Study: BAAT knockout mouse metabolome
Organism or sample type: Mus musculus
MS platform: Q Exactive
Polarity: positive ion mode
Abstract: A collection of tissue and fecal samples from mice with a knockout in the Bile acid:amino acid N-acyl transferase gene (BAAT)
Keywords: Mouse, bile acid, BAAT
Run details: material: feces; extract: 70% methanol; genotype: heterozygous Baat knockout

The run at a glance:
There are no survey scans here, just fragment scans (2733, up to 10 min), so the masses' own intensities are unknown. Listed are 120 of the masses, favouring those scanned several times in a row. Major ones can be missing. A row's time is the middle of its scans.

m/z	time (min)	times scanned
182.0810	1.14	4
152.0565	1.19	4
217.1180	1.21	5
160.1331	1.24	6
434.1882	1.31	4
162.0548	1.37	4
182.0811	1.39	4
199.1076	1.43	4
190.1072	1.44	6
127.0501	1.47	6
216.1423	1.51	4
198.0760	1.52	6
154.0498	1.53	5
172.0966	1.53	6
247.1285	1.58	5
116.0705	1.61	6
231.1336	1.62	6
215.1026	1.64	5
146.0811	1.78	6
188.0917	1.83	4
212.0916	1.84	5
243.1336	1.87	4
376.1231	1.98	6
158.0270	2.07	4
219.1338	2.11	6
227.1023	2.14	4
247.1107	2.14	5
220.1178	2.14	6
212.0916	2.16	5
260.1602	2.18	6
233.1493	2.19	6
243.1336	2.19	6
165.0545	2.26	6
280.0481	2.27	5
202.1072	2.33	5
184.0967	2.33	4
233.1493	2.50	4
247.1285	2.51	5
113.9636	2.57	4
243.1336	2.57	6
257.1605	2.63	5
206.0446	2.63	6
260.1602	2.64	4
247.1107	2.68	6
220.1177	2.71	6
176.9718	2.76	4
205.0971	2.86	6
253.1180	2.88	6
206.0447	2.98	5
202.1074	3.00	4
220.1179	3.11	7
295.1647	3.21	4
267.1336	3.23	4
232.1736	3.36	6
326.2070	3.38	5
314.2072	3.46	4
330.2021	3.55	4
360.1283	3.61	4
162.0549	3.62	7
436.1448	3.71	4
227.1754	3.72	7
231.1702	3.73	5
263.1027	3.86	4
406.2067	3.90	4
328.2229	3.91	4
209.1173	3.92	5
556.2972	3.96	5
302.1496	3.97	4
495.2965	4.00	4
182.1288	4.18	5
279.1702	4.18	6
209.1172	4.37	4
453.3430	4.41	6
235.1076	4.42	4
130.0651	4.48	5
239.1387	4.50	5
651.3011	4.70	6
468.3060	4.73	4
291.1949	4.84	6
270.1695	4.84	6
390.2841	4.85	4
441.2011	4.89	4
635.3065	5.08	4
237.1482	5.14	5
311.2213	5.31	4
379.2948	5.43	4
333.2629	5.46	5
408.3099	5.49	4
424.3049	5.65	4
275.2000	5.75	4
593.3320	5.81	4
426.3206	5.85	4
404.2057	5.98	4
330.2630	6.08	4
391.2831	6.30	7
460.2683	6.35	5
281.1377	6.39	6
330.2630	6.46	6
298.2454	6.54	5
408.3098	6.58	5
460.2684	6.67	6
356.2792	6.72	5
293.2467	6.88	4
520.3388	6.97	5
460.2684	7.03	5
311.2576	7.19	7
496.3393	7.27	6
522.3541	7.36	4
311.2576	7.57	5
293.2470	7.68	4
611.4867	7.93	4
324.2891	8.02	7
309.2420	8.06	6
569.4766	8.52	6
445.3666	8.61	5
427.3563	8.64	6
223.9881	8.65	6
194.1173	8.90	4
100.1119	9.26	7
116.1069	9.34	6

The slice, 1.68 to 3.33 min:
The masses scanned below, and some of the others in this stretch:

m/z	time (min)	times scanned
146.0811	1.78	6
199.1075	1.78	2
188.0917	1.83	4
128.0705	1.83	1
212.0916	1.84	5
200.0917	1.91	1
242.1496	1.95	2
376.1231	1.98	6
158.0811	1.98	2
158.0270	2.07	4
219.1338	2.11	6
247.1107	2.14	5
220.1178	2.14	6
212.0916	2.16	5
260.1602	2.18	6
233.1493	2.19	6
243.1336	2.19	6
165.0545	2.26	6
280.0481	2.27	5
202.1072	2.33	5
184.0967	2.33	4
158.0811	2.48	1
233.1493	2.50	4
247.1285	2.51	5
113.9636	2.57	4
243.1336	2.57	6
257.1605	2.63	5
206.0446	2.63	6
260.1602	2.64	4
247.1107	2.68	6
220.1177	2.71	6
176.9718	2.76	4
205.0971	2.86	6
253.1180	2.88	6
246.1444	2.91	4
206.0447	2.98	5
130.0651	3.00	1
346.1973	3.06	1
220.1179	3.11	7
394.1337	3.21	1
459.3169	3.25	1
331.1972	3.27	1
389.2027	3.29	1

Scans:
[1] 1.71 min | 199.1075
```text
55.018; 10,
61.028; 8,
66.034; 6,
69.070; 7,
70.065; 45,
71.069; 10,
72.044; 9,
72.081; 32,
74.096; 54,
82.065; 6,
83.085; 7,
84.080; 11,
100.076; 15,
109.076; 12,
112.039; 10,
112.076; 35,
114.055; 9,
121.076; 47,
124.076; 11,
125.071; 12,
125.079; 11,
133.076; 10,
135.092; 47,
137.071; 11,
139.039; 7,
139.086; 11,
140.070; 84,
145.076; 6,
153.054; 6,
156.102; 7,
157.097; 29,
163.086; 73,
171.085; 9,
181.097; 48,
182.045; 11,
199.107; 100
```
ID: Composition C9H15N2O3+; not identified further. Confidence 0.99.
Structure candidates for C9H14N2O3 [M+H]+, most likely first:
- CC(=O)NCCCN1C(=O)CCC1=O (in silico) (11%)
- other (89%)
Peak assignments:
- m/z 55.018 C3H3O+
- m/z 61.028 C2H5O2+
- m/z 66.034 C4H4N+
- m/z 69.070 C5H9+
- m/z 70.065 C4H8N+
- m/z 72.044 C3H6NO+
- m/z 72.081 C4H10N+
- m/z 74.096 C4H12N+
- m/z 82.065 C5H8N+
- m/z 83.085 C6H11+
- m/z 84.080 C5H10N+
- m/z 100.076 C5H10NO+
- m/z 109.076 C6H9N2+
- m/z 112.039 C5H6NO2+
- m/z 112.076 C6H10NO+
- m/z 114.055 C5H8NO2+
- m/z 121.076 C7H9N2+
- m/z 124.076 C7H10NO+
- m/z 125.071 C6H9N2O+
- m/z 133.076 C8H9N2+
- m/z 135.092 C8H11N2+
- m/z 137.071 C7H9N2O+
- m/z 139.039 C7H7O3+
- m/z 139.086 C7H11N2O+
- m/z 140.070 C7H10NO2+
- m/z 145.076 C9H9N2+
- m/z 153.054 C8H9O3+
- m/z 156.102 C8H14NO2+
- m/z 157.097 C7H13N2O2+
- m/z 163.086 C9H11N2O+
- m/z 181.097 C9H13N2O2+
- m/z 199.107 precursor

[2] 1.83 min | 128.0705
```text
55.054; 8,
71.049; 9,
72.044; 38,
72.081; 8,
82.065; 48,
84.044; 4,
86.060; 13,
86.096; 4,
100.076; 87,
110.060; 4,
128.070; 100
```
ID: Composition C6H10NO2+; not identified further. Confidence 1.00.
Peak assignments:
- m/z 55.054 C4H7+
- m/z 71.049 C4H7O+
- m/z 72.044 C3H6NO+
- m/z 72.081 C4H10N+
- m/z 82.065 C5H8N+
- m/z 84.044 C4H6NO+
- m/z 86.060 C4H8NO+
- m/z 100.076 C5H10NO+
- m/z 110.060 C6H8NO+
- m/z 128.070 precursor

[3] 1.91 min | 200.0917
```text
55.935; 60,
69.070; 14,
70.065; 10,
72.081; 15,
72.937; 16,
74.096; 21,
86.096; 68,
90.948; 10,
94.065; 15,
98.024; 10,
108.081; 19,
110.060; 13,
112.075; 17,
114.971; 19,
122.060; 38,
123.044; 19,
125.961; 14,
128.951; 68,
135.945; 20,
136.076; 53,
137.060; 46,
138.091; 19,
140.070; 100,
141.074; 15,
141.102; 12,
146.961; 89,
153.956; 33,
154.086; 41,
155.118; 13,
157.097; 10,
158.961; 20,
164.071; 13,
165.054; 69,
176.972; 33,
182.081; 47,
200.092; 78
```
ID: Composition C9H14NO4+; not identified further. Confidence 0.97.
Peak assignments:
- m/z 69.070 C5H9+
- m/z 70.065 C4H8N+
- m/z 72.081 C4H10N+
- m/z 86.096 C5H12N+
- m/z 94.065 C6H8N+
- m/z 98.024 C4H4NO2+
- m/z 108.081 C7H10N+
- m/z 110.060 C6H8NO+
- m/z 112.075 C6H10NO+
- m/z 122.060 C7H8NO+
- m/z 123.044 C7H7O2+
- m/z 136.076 C8H10NO+
- m/z 137.060 C8H9O2+
- m/z 138.091 C8H12NO+
- m/z 140.070 C7H10NO2+
- m/z 154.086 C8H12NO2+
- m/z 164.071 C9H10NO2+
- m/z 165.054 C9H9O3+
- m/z 182.081 C9H12NO3+
- m/z 200.092 precursor

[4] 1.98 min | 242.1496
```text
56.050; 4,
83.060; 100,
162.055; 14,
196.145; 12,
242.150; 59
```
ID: Composition C11H20N3O3+; not identified further. Confidence 0.99.
Peak assignments:
- m/z 56.050 C3H6N+
- m/z 83.060 C4H7N2+
- m/z 196.145 C10H18N3O+
- m/z 242.150 precursor

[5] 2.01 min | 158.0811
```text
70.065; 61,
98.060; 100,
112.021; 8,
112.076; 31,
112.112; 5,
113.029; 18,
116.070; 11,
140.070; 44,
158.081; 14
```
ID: Ion C7H12NO3+, likely [M+H]+ of C7H11NO3; structure open. Confidence 0.75.
Peak assignments:
- m/z 70.065 C4H8N+
- m/z 98.060 C5H8NO+
- m/z 112.076 C6H10NO+
- m/z 116.070 C5H10NO2+
- m/z 140.070 C7H10NO2+
- m/z 158.081 precursor

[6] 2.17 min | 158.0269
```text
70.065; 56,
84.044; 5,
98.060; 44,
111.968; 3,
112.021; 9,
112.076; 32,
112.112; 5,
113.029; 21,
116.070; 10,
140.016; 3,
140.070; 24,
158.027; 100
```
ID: Best ion formula, uncertain: C6H8NO2S+. Confidence 0.66.
Structure candidates for C6H7NO2S [M+H]+, most likely first:
- Cc1ncsc1CC(=O)O (21%)
- other (79%)
Peak assignments:
- m/z 70.065 C4H8N+
- m/z 84.044 C4H6NO+
- m/z 98.060 C5H8NO+
- m/z 112.021 C5H6NS+
- m/z 140.016 C6H6NOS+
- m/z 158.027 precursor

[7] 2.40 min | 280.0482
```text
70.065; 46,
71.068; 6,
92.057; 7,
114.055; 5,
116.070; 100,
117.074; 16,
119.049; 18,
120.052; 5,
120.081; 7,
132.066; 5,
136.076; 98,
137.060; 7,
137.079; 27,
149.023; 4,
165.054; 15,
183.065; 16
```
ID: Small ions: 136.076 C8H10NO+, 132.066 C5H10NO3+, 120.081 C8H10N+, 116.070 C5H10NO2+, 114.055 C5H8NO2+, 70.065 C4H8N+. Commonly read as 136.076 (tyrosine immonium), 70.065 (proline immonium), though other structures fit. Candidate ion formulas, none certain: C9H14NO7S+ 0.43.

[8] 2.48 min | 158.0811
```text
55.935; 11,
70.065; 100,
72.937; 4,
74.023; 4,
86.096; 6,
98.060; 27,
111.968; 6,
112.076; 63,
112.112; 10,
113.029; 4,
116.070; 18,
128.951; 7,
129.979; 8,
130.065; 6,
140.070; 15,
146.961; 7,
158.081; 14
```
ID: Likely N-acetylproline, CC(=O)N1CCCC1C(=O)O (C7H11NO3, [M+H]+). Confidence 0.82.
Structure candidates for C7H11NO3 [M+H]+, most likely first:
- N-acetylproline, CC(=O)N1CCCC1C(=O)O (82%)
- other (18%)
Peak assignments:
- m/z 70.065 C4H8N+ pyrrolinium (proline/pyrrolidine immonium)
- m/z 74.023 C2H4NO2+
- m/z 86.096 C5H12N+
- m/z 98.060 C5H8NO+
- m/z 112.076 C6H10NO+
- m/z 116.070 C5H10NO2+
- m/z 140.070 C7H10NO2+
- m/z 158.081 precursor

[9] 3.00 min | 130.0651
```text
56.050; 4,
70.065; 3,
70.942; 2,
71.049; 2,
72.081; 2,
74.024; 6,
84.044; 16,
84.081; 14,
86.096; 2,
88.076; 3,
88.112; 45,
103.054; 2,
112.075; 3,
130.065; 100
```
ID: Composition C9H8N+; not identified further. This ion alone may not settle the call.

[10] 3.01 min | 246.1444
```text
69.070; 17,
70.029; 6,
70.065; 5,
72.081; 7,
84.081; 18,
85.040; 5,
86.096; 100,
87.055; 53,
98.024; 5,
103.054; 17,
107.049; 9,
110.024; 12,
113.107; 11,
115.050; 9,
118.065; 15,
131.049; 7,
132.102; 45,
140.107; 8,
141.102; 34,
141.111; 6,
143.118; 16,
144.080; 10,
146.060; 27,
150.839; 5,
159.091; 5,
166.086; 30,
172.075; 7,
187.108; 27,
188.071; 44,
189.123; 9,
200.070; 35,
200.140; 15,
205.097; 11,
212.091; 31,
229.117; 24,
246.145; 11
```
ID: Ion C10H20N3O4+, likely [M+H]+ of C10H19N3O4; structure open. Confidence 0.97. Class: Carboxylic acids and derivatives.
Structure candidates for C10H19N3O4 [M+H]+, most likely first:
- Asn-Leu, CC(C)CC(NC(=O)C(N)CC(N)=O)C(=O)O (17%)
- Asparaginyl-Isoleucine, CCC(C)C(NC(=O)C(N)CC(N)=O)C(=O)O (9%)
- other (74%)
Peak assignments:
- m/z 69.070 C5H9+
- m/z 70.029 C3H4NO+
- m/z 70.065 C4H8N+
- m/z 72.081 C4H10N+
- m/z 84.081 C5H10N+
- m/z 85.040 C3H5N2O+
- m/z 86.096 C5H12N+
- m/z 87.055 C3H7N2O+
- m/z 98.024 C4H4NO2+
- m/z 103.054 C8H7+
- m/z 107.049 C7H7O+
- m/z 110.024 C5H4NO2+
- m/z 113.107 C6H13N2+
- m/z 115.050 C4H7N2O2+
- m/z 118.065 C8H8N+
- m/z 131.049 C9H7O+
- m/z 132.102 C6H14NO2+
- m/z 140.107 C8H14NO+
- m/z 141.102 C7H13N2O+
- m/z 143.118 C7H15N2O+
- m/z 146.060 C9H8NO+
- m/z 166.086 C9H12NO2+
- m/z 187.108 C8H15N2O3+
- m/z 189.123 C8H17N2O3+
- m/z 200.140 C9H18N3O2+
- m/z 229.117 C10H17N2O4+
- m/z 246.145 precursor

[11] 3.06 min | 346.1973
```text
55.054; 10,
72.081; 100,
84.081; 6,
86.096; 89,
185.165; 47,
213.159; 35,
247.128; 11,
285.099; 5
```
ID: [M+H]+ of C15H27N3O6; a weak lead is Leu-Asp-Val, CC(C)CC(N)C(=O)NC(CC(=O)O)C(=O)NC(C(=O)O)C(C)C or something close to it. Confidence 0.51.
Peak assignments:
- m/z 55.054 C4H7+
- m/z 72.081 C4H10N+
- m/z 84.081 C5H10N+
- m/z 86.096 C5H12N+
- m/z 185.165 C10H21N2O+
- m/z 213.159 C11H21N2O2+
- m/z 247.128 C10H19N2O5+

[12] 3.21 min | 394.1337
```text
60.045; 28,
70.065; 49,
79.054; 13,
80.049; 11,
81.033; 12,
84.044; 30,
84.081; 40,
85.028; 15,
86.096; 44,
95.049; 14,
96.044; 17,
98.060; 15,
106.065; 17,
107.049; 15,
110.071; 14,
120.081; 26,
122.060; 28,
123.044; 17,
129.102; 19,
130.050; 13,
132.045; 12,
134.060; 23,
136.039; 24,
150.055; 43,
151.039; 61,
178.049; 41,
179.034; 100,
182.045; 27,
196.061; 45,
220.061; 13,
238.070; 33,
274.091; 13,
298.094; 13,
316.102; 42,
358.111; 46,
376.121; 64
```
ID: [M+H]+ of C15H23NO11; a weak lead is CC(=O)NC1C(O)CC(O)(C(=O)O)OC1C(OC(C)=O)C(O)COC(C)=O or something close to it. Confidence 0.51.
Structure candidates for C15H23NO11 [M+H]+, most likely first:
- CC(=O)NC1C(O)CC(O)(C(=O)O)OC1C(OC(C)=O)C(O)COC(C)=O (19%)
- CC(=O)NC1C(O)CC(O)(C(=O)O)OC1C(O)C(COC(C)=O)OC(C)=O (14%)
- CC(=O)NC(C(O)CC(=O)C(=O)O)C(O)C(OC(C)=O)C(O)COC(C)=O (6%)
- CC(=O)NC(C(O)CC(=O)C(=O)O)C(O)C(O)C(COC(C)=O)OC(C)=O (4%)
- other (57%)
Peak assignments:
- m/z 60.045 C2H6NO+
- m/z 70.065 C4H8N+
- m/z 79.054 C6H7+
- m/z 80.049 C5H6N+
- m/z 81.033 C5H5O+
- m/z 84.044 C4H6NO+
- m/z 84.081 C5H10N+
- m/z 85.028 C4H5O2+
- m/z 86.096 C5H12N+
- m/z 95.049 C6H7O+
- m/z 96.044 C5H6NO+
- m/z 98.060 C5H8NO+
- m/z 106.065 C7H8N+
- m/z 107.049 C7H7O+
- m/z 120.081 C8H10N+
- m/z 122.060 C7H8NO+
- m/z 123.044 C7H7O2+
- m/z 130.050 C5H8NO3+
- m/z 132.045 C8H6NO+
- m/z 134.060 C8H8NO+
- m/z 136.039 C7H6NO2+
- m/z 150.055 C8H8NO2+
- m/z 151.039 C8H7O3+
- m/z 178.049 C9H8NO3+
- m/z 179.034 C9H7O4+
- m/z 182.045 C8H8NO4+
- m/z 196.061 C9H10NO4+
- m/z 316.102 C13H18NO8+

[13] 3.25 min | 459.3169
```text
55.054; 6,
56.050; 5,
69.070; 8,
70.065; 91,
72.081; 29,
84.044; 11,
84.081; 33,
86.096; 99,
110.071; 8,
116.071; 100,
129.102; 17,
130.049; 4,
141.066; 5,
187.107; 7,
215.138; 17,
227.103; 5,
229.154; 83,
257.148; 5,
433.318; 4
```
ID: Best ion formula, uncertain: C22H43N4O6+. The call may need more than this one scan. Confidence 0.78.
Peak assignments:
- m/z 55.054 C4H7+
- m/z 56.050 C3H6N+
- m/z 69.070 C5H9+
- m/z 70.065 C4H8N+
- m/z 72.081 C4H10N+
- m/z 84.044 C4H6NO+
- m/z 84.081 C5H10N+
- m/z 86.096 C5H12N+
- m/z 110.071 C5H8N3+
- m/z 116.071 C5H10NO2+
- m/z 129.102 C6H13N2O+
- m/z 130.049 C5H8NO3+
- m/z 141.066 C6H9N2O2+
- m/z 187.107 C8H15N2O3+
- m/z 215.138 C10H19N2O3+
- m/z 227.103 C10H15N2O4+
- m/z 229.154 C11H21N2O3+

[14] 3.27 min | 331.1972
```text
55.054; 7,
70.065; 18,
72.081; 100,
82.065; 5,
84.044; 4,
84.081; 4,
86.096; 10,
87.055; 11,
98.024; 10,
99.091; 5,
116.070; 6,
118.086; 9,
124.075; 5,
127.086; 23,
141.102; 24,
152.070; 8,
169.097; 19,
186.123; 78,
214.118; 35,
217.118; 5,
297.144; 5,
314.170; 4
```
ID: [M+H]+ of C14H26N4O5; a weak lead is Asn-Val-Val, CC(C)C(NC(=O)C(NC(=O)C(N)CC(N)=O)C(C)C)C(=O)O or something close to it. Confidence 0.51. Class: Polypeptides.
Structure candidates for C14H26N4O5 [M+H]+, most likely first:
- Asn-Val-Val, CC(C)C(NC(=O)C(NC(=O)C(N)CC(N)=O)C(C)C)C(=O)O (35%)
- Gln-Ala-Leu, CC(C)CC(NC(=O)C(C)NC(=O)C(N)CCC(N)=O)C(=O)O (4%)
- other (61%)
Peak assignments:
- m/z 55.054 C4H7+
- m/z 70.065 C4H8N+
- m/z 72.081 C4H10N+
- m/z 82.065 C5H8N+
- m/z 84.044 C4H6NO+
- m/z 84.081 C5H10N+
- m/z 86.096 C5H12N+
- m/z 87.055 C3H7N2O+
- m/z 98.024 C4H4NO2+
- m/z 99.091 C5H11N2+
- m/z 116.070 C5H10NO2+
- m/z 118.086 C5H12NO2+
- m/z 124.075 C7H10NO+
- m/z 127.086 C6H11N2O+
- m/z 141.102 C7H13N2O+
- m/z 152.070 C8H10NO2+
- m/z 169.097 C8H13N2O2+
- m/z 186.123 C8H16N3O2+
- m/z 214.118 C9H16N3O3+
- m/z 217.118 C9H17N2O4+
- m/z 314.170 C14H24N3O5+

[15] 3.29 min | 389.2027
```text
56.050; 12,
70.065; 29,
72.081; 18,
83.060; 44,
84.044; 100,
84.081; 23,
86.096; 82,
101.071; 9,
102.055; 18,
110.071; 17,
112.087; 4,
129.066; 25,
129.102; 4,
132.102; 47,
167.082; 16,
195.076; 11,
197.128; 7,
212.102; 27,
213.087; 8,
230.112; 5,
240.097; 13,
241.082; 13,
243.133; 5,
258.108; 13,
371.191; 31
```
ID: [M+H]+ of C16H28N4O7; a weak lead is Gln-Glu-Leu, CC(C)CC(NC(=O)C(CCC(=O)O)NC(=O)C(N)CCC(N)=O)C(=O)O or something close to it. Confidence 0.50.
Structure candidates for C16H28N4O7 [M+H]+, most likely first:
- Gln-Glu-Leu, CC(C)CC(NC(=O)C(CCC(=O)O)NC(=O)C(N)CCC(N)=O)C(=O)O (34%)
- Gln-Glu-Ile, CCC(C)C(NC(=O)C(CCC(=O)O)NC(=O)C(N)CCC(N)=O)C(=O)O (9%)
- Glu-Gln-Leu, CC(C)CC(NC(=O)C(CCC(N)=O)NC(=O)C(N)CCC(=O)O)C(=O)O (8%)
- other (49%)
Peak assignments:
- m/z 56.050 C3H6N+
- m/z 70.065 C4H8N+
- m/z 72.081 C4H10N+
- m/z 83.060 C4H7N2+
- m/z 84.044 C4H6NO+
- m/z 84.081 C5H10N+
- m/z 86.096 C5H12N+
- m/z 101.071 C4H9N2O+
- m/z 102.055 C4H8NO2+
- m/z 110.071 C5H8N3+
- m/z 112.087 C5H10N3+
- m/z 129.066 C5H9N2O2+
- m/z 129.102 C6H13N2O+
- m/z 132.102 C6H14NO2+
- m/z 167.082 C8H11N2O2+
- m/z 195.076 C9H11N2O3+
- m/z 197.128 C10H17N2O2+
- m/z 212.102 C9H14N3O3+
- m/z 213.087 C9H13N2O4+
- m/z 240.097 C10H14N3O4+
- m/z 241.082 C10H13N2O5+
- m/z 243.133 C11H19N2O4+
- m/z 258.108 C10H16N3O5+
- m/z 371.191 C16H27N4O6+

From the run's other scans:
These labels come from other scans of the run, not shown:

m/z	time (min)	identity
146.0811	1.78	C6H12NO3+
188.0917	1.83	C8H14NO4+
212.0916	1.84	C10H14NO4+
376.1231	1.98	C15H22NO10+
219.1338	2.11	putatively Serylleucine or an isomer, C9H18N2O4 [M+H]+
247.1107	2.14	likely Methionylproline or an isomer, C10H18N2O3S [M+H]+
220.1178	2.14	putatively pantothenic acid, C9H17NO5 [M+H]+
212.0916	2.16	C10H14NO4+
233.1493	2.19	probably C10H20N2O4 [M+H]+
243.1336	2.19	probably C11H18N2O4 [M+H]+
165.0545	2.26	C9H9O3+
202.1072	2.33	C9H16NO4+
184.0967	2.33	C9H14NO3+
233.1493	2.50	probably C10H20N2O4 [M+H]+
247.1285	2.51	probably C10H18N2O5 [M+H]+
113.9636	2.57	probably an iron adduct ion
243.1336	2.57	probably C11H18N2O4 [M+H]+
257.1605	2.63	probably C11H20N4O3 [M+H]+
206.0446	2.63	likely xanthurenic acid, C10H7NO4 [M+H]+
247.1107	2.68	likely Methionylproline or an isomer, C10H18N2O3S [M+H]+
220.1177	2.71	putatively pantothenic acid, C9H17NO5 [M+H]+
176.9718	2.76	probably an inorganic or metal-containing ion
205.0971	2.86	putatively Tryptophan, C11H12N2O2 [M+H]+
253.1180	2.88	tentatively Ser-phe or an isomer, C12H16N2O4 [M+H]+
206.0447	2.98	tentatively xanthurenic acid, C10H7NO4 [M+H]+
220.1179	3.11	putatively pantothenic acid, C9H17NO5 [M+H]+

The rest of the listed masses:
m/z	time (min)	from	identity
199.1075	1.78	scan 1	C9H15N2O3+
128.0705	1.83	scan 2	C6H10NO2+
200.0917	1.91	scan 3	C9H14NO4+
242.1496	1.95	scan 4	C11H20N3O3+
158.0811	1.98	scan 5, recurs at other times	probably C7H11NO3 [M+H]+ (perhaps background, or a peak's tail)
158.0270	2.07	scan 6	tentatively C6H8NO2S+
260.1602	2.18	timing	probably [M+NH4]+ of the molecule that gives 243.1336 (C11H18N2O4)
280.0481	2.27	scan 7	unknown
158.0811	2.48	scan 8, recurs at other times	likely N-acetylproline, C7H11NO3 [M+H]+ (perhaps background, or a peak's tail)
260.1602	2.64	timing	probably [M+NH4]+ of the molecule that gives 243.1336 (C11H18N2O4)
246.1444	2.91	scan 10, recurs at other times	probably C10H19N3O4 [M+H]+ (perhaps background, or a peak's tail)
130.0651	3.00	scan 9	probably C9H8N+
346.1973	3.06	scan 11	tentatively Leu-Asp-Val or an isomer, C15H27N3O6 [M+H]+
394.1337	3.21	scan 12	tentatively CC(=O)NC1C(O)CC(O)(C(=O)O)OC1C(OC(C)=O)C(O)COC(C)=O or an isomer, C15H23NO11 [M+H]+
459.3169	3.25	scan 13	tentatively C22H43N4O6+
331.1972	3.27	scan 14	tentatively Asn-Val-Val or an isomer, C14H26N4O5 [M+H]+
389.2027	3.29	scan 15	tentatively Gln-Glu-Leu or an isomer, C16H28N4O7 [M+H]+

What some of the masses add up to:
- At 2.19 min, 2 masses probably come from one molecule, C11H18N2O4: 243.1336 [M+H]+ and 260.1602 [M+NH4]+.
- At 2.57 min, 2 masses probably come from one molecule, C11H18N2O4: 243.1336 [M+H]+ and 260.1602 [M+NH4]+.